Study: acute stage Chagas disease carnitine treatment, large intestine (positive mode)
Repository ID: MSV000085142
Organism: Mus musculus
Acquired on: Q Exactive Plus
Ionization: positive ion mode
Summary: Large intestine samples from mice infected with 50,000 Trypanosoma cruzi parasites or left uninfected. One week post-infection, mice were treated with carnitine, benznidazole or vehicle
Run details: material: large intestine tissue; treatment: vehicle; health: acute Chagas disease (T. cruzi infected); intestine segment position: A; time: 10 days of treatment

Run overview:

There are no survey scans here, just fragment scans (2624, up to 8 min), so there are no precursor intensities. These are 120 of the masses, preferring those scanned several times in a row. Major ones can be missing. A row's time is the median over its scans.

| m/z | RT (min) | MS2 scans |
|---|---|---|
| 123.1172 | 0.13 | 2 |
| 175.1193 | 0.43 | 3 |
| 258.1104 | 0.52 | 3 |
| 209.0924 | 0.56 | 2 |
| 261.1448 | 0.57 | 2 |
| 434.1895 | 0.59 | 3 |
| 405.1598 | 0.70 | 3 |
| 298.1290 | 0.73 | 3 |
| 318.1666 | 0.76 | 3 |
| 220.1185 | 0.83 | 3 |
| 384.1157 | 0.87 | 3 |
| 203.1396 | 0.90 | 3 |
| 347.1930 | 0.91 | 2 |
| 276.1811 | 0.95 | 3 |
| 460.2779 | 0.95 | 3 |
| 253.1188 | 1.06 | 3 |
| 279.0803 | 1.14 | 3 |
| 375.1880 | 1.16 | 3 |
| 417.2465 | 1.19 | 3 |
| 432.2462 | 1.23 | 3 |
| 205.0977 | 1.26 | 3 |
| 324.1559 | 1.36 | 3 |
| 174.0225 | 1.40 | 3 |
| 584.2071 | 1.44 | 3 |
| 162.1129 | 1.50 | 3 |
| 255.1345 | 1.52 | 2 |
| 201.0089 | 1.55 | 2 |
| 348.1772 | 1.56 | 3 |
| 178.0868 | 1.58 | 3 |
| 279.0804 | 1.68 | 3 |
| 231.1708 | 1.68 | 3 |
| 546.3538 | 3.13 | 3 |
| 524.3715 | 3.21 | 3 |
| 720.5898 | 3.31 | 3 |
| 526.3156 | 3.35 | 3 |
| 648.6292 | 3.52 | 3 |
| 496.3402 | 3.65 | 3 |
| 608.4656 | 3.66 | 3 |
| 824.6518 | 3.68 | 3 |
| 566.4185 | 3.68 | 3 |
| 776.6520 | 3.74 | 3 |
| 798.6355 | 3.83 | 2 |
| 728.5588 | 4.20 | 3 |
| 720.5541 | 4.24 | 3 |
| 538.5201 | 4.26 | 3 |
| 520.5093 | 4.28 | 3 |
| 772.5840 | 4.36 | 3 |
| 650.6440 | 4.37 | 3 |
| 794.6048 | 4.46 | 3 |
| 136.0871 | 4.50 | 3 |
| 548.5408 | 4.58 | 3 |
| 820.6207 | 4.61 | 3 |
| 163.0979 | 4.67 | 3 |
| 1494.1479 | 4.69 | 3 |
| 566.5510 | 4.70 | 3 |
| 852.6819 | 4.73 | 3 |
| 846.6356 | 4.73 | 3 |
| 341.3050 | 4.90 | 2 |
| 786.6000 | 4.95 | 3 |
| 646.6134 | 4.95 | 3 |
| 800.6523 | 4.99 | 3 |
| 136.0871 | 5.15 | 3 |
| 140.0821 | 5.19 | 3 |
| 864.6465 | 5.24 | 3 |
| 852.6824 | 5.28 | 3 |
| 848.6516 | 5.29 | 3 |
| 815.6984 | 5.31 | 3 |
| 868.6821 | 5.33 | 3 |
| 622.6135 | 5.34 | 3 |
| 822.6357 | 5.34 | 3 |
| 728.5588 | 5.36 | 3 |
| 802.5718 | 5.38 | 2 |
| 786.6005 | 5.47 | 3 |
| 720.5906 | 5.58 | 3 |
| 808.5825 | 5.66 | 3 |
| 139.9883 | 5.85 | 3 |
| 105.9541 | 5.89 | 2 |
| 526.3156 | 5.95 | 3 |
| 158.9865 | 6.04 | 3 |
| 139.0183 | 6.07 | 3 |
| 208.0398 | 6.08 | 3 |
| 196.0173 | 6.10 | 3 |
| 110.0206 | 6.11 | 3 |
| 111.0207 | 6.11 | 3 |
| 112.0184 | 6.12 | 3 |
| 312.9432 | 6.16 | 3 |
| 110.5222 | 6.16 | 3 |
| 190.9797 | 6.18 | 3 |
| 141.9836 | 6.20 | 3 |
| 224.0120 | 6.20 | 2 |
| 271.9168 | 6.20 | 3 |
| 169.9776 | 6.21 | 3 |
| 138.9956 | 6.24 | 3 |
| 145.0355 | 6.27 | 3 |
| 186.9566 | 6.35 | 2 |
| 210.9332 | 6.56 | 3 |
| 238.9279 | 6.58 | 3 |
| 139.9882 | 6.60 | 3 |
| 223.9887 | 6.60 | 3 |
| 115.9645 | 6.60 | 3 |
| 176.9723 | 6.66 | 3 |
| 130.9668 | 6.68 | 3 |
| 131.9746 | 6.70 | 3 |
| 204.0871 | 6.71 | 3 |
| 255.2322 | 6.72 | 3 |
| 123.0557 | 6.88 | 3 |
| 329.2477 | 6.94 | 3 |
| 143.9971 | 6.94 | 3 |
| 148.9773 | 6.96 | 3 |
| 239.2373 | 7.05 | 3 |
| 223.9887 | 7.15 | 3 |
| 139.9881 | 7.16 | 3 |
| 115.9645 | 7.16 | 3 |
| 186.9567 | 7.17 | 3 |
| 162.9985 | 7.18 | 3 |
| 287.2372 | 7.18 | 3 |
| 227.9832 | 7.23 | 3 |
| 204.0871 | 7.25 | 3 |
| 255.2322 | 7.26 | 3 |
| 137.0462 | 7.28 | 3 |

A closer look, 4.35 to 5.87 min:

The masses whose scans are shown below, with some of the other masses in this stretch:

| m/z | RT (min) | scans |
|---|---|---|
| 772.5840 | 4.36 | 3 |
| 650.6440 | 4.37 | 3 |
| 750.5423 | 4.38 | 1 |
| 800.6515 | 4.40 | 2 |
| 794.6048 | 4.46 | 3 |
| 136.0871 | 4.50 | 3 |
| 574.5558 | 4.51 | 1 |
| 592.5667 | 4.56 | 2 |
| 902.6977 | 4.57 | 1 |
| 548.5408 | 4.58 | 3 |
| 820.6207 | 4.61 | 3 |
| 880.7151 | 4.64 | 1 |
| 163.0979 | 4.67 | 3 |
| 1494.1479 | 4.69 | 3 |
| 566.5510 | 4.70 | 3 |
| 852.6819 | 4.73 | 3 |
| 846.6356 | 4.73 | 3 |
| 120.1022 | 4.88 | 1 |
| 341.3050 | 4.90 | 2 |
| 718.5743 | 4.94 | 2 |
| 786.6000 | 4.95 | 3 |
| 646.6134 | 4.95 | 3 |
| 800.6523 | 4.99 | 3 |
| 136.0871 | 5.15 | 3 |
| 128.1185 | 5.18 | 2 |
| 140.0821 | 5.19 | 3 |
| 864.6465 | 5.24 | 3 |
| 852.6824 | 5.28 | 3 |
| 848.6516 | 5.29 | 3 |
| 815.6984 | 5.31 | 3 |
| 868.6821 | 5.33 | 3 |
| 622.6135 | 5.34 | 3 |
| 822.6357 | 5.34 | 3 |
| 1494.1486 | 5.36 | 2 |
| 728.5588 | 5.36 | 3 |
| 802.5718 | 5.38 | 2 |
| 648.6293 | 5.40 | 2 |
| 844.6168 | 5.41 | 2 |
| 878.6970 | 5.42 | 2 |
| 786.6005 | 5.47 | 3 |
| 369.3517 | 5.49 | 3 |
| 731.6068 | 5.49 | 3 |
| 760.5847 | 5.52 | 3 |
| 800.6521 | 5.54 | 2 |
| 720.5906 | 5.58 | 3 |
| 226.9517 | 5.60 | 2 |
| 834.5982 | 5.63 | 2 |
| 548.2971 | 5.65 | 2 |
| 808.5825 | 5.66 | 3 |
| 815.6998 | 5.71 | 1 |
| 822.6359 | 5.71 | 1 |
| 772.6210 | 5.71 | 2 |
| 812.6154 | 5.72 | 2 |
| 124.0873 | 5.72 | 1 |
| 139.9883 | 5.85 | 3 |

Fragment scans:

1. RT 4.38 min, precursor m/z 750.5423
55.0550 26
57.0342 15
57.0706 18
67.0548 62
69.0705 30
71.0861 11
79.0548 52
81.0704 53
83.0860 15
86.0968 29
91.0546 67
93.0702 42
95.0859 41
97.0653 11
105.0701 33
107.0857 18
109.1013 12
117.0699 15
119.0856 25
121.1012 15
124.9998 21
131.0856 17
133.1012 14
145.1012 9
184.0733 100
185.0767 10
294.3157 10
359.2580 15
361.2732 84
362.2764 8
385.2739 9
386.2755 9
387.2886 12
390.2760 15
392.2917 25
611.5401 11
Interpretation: The ion is C41H78NNaO7P+. Another ion of the same compound would help confirm this.

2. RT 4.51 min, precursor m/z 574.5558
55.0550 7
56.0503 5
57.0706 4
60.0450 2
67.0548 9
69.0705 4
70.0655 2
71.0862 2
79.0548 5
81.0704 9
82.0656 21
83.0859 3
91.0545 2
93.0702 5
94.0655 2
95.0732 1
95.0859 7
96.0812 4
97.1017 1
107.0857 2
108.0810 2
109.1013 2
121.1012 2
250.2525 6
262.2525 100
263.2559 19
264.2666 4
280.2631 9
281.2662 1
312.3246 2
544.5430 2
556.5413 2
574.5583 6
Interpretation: The ion is C38H72NO2+.

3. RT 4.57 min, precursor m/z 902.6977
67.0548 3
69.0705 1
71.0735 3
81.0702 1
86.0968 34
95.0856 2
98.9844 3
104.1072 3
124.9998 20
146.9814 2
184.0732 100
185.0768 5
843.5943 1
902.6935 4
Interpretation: Best ion formula, uncertain: C52H98NNaO7P+. Another ion of the same compound would help confirm this.

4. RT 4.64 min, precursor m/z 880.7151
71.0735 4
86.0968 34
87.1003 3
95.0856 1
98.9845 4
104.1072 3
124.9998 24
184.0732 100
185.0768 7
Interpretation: ether phosphatidylcholine; PC O-44:4; C52H98NO7P; [M+H]+.

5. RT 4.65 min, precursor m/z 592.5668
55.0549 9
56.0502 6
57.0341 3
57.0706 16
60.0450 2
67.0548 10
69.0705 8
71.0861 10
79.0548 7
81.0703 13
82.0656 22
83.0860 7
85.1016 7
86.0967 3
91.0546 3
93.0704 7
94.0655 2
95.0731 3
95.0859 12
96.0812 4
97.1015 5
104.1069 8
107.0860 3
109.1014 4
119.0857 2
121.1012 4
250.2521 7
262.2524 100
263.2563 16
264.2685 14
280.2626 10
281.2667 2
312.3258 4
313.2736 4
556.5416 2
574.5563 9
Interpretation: Fragments: 262.2524 C18H32N+, 82.0656 C5H8N+. A weak lead: Cer 38:2;O2, C38H73NO3, [M+H]+.

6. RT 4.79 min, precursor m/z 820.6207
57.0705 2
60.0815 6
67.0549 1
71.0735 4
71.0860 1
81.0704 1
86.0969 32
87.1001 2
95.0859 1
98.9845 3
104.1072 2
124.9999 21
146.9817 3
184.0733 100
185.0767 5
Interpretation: Assigned ions: 184.0733 C5H15NO4P+, 124.9999 C2H6O4P+, 86.0969 C5H12N+, 60.0815 C3H10N+. C48H87NO7P+; most likely C48H86NO7P as [M+H]+. No structure assigned.

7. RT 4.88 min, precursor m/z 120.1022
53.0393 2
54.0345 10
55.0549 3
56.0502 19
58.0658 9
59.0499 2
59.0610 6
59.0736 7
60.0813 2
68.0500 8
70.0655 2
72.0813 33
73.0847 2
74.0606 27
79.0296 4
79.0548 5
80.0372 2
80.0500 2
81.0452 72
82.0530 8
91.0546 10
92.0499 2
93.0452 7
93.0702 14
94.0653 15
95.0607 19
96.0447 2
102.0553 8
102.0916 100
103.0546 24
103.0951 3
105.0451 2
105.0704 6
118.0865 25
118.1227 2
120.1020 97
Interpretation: The ion is C5H14NO2+.

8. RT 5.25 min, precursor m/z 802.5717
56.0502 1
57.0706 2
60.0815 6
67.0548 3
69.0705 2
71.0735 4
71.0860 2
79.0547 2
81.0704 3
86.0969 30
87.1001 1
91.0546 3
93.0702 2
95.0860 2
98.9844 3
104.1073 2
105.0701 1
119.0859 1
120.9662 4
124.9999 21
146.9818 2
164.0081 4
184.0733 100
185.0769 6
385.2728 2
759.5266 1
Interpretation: Peaks explained: 184.0733 C5H15NO4P+, 124.9999 C2H6O4P+, 86.0969 C5H12N+, 60.0815 C3H10N+. Level 4: C47H81NO7P+.

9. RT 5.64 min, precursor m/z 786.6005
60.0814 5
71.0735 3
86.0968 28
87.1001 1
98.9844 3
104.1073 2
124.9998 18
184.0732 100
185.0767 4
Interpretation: [M+H]+ of PC 36:2, C44H84NO8P (rule-based lipid annotation).

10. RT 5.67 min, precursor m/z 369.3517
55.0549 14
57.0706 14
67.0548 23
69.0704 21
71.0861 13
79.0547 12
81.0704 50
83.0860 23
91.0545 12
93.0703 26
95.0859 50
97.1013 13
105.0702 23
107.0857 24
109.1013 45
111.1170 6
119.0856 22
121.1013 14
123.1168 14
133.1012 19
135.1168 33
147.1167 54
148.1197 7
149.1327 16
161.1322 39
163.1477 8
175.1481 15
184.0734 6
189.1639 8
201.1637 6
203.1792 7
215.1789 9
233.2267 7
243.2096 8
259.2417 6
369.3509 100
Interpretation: Fragment formulas: 147.1167 C11H15+, 109.1013 C8H13+, 95.0859 C7H11+, 81.0704 C6H9+. The ion is C27H45+.

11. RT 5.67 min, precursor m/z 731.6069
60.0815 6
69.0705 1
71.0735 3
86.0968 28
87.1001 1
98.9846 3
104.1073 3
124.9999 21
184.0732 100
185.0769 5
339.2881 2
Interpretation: sphingomyelin; SM 36:1;O2; C41H83N2O6P; [M+H]+.

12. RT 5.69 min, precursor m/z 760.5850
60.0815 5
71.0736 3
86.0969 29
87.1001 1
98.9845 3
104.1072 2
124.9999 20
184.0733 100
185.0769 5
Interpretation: Fragments: 184.0733 C5H15NO4P+, 124.9999 C2H6O4P+, 86.0969 C5H12N+, 60.0815 C3H10N+. PC 34:1, C42H82NO8P, [M+H]+; phosphatidylcholine by its class-specific fragments.

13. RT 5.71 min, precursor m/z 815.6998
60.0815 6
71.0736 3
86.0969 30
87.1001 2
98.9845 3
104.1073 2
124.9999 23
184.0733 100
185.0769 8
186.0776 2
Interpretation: SM 42:1;O2, C47H95N2O6P, [M+H]+; sphingomyelin by its class-specific fragments. Only the total of carbons and double bonds is known.

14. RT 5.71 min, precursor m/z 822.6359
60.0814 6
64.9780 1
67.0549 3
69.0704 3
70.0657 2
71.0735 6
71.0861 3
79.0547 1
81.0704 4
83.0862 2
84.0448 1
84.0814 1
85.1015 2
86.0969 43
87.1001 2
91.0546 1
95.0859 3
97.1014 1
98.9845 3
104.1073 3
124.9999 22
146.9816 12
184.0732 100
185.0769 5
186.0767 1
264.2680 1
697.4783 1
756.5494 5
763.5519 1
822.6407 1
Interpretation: The ion is C46H90NNaO7P+. Another ion of the same compound would help confirm this.

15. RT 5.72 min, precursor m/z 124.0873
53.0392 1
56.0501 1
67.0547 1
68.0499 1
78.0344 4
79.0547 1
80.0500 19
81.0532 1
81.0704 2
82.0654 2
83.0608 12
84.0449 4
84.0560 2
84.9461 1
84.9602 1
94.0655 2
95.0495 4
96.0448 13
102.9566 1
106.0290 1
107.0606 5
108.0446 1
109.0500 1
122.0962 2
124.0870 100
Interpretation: Fragments: 107.0606 C6H7N2+, 83.0608 C4H7N2+, 80.0500 C5H6N+. The ion is C6H10N3+.

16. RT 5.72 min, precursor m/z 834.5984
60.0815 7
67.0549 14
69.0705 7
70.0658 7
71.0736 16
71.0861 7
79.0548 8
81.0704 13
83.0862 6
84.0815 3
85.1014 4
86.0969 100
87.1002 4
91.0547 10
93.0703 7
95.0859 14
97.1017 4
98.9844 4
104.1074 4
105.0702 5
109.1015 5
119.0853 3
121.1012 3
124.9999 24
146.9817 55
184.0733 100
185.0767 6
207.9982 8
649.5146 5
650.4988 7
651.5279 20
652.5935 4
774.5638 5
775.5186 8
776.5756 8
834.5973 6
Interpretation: [M+H]+ of PC 40:6, C48H84NO8P.

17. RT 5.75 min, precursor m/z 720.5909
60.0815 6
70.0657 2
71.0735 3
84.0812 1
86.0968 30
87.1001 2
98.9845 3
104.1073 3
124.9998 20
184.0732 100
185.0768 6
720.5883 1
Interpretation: Fragment formulas: 184.0732 C5H15NO4P+, 86.0968 C5H12N+. ether phosphatidylcholine; PC O-32:0; C40H82NO7P; [M+H]+.

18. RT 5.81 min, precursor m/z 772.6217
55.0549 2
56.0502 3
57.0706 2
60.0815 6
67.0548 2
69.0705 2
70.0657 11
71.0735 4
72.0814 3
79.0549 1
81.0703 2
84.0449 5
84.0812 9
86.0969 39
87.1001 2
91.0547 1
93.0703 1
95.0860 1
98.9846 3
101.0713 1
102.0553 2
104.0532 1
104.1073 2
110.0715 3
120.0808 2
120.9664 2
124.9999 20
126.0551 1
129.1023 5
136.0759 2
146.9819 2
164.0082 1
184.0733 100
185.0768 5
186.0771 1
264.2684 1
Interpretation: Assigned product ions: 184.0733 C5H15NO4P+, 86.0969 C5H12N+. [M+H]+ of PC O-36:2, C44H86NO7P (rule-based lipid annotation). Only the total of carbons and double bonds is known.

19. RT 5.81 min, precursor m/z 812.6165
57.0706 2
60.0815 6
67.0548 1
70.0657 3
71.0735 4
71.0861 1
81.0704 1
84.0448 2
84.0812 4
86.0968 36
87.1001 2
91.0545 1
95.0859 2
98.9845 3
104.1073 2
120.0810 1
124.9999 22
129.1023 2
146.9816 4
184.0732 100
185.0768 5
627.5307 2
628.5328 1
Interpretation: [M+H]+ of PC 38:3, C46H86NO8P.

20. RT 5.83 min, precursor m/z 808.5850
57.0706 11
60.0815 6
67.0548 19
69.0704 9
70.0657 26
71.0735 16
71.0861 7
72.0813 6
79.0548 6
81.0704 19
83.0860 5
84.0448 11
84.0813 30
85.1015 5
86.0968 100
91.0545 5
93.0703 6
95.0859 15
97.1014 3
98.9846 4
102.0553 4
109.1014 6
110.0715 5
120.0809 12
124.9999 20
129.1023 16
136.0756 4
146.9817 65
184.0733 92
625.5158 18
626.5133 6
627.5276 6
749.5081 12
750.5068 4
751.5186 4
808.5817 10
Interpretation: The ion is C44H84NNaO8P+. Likely class: Glycerophospholipids. Another ion of the same compound would help confirm this.

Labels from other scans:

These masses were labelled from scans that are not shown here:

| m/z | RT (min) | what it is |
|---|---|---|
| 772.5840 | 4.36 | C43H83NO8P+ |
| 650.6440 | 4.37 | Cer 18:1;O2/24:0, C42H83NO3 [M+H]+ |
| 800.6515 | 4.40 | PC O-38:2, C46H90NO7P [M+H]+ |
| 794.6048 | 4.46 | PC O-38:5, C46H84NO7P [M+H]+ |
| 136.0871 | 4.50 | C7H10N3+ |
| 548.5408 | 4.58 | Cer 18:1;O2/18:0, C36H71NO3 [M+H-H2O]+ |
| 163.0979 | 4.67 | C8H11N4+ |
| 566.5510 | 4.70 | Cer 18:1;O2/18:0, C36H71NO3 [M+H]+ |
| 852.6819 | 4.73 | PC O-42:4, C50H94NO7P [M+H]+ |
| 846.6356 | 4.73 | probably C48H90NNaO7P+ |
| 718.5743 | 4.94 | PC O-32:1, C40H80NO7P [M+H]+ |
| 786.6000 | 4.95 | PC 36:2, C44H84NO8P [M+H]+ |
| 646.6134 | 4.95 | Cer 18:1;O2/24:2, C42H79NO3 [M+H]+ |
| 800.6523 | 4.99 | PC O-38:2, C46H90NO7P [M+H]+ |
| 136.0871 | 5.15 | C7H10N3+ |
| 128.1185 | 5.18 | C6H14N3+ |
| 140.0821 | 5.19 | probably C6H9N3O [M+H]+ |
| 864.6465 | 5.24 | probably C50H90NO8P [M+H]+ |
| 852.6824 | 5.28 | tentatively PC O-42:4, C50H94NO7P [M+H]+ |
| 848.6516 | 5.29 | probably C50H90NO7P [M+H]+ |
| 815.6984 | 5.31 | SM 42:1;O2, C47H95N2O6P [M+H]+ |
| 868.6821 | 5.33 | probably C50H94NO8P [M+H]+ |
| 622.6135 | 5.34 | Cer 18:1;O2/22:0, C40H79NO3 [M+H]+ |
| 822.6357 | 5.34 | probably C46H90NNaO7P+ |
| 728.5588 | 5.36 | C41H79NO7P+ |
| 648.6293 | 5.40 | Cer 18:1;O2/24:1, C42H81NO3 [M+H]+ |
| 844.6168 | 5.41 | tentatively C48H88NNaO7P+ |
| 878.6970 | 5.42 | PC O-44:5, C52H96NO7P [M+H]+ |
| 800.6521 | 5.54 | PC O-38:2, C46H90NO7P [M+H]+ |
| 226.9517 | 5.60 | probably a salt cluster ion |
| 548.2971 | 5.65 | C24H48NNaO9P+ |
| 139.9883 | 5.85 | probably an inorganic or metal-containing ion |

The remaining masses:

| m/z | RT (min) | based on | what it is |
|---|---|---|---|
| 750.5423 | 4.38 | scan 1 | probably C41H78NNaO7P+ |
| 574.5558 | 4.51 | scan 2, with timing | probably [M+H-H2O]+ of the molecule that gives 592.5667 (tentatively Cer 38:2;O2) |
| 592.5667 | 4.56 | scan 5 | tentatively Cer 38:2;O2, C38H73NO3 [M+H]+ |
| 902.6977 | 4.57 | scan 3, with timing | probably [M+Na]+ of the molecule that gives 880.7151 (PC O-44:4) |
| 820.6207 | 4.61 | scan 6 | probably C48H86NO7P [M+H]+ |
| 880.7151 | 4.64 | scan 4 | PC O-44:4, C52H98NO7P [M+H]+ |
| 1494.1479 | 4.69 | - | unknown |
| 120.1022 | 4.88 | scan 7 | C5H14NO2+ |
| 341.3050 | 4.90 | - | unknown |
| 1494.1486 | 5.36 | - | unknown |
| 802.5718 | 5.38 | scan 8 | C47H81NO7P+ |
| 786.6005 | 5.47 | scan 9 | PC 36:2, C44H84NO8P [M+H]+ |
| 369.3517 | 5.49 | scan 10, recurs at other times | C27H45+ (perhaps background, or a peak's tail) |
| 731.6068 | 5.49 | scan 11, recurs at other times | SM 36:1;O2, C41H83N2O6P [M+H]+ (perhaps background, or a peak's tail) |
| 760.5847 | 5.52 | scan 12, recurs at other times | PC 34:1, C42H82NO8P [M+H]+ (perhaps background, or a peak's tail) |
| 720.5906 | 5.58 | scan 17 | PC O-32:0, C40H82NO7P [M+H]+ |
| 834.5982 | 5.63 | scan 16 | PC 40:6, C48H84NO8P [M+H]+ |
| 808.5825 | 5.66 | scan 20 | probably C44H84NNaO8P+ |
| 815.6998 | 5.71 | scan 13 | SM 42:1;O2, C47H95N2O6P [M+H]+ |
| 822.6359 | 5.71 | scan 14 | probably C46H90NNaO7P+ |
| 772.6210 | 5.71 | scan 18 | PC O-36:2, C44H86NO7P [M+H]+ |
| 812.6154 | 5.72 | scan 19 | PC 38:3, C46H86NO8P [M+H]+ |
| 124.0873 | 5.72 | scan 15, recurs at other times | C6H10N3+ (perhaps background, or a peak's tail) |

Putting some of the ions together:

- At 4.56 min, 2 masses probably come from one molecule, tentatively Cer 38:2;O2 (C38H73NO3): 592.5667 [M+H]+ and 574.5558 [M+H-H2O]+.
- At 4.64 min, 2 masses probably come from one molecule, PC O-44:4 (C52H98NO7P): 880.7151 [M+H]+ and 902.6977 [M+Na]+.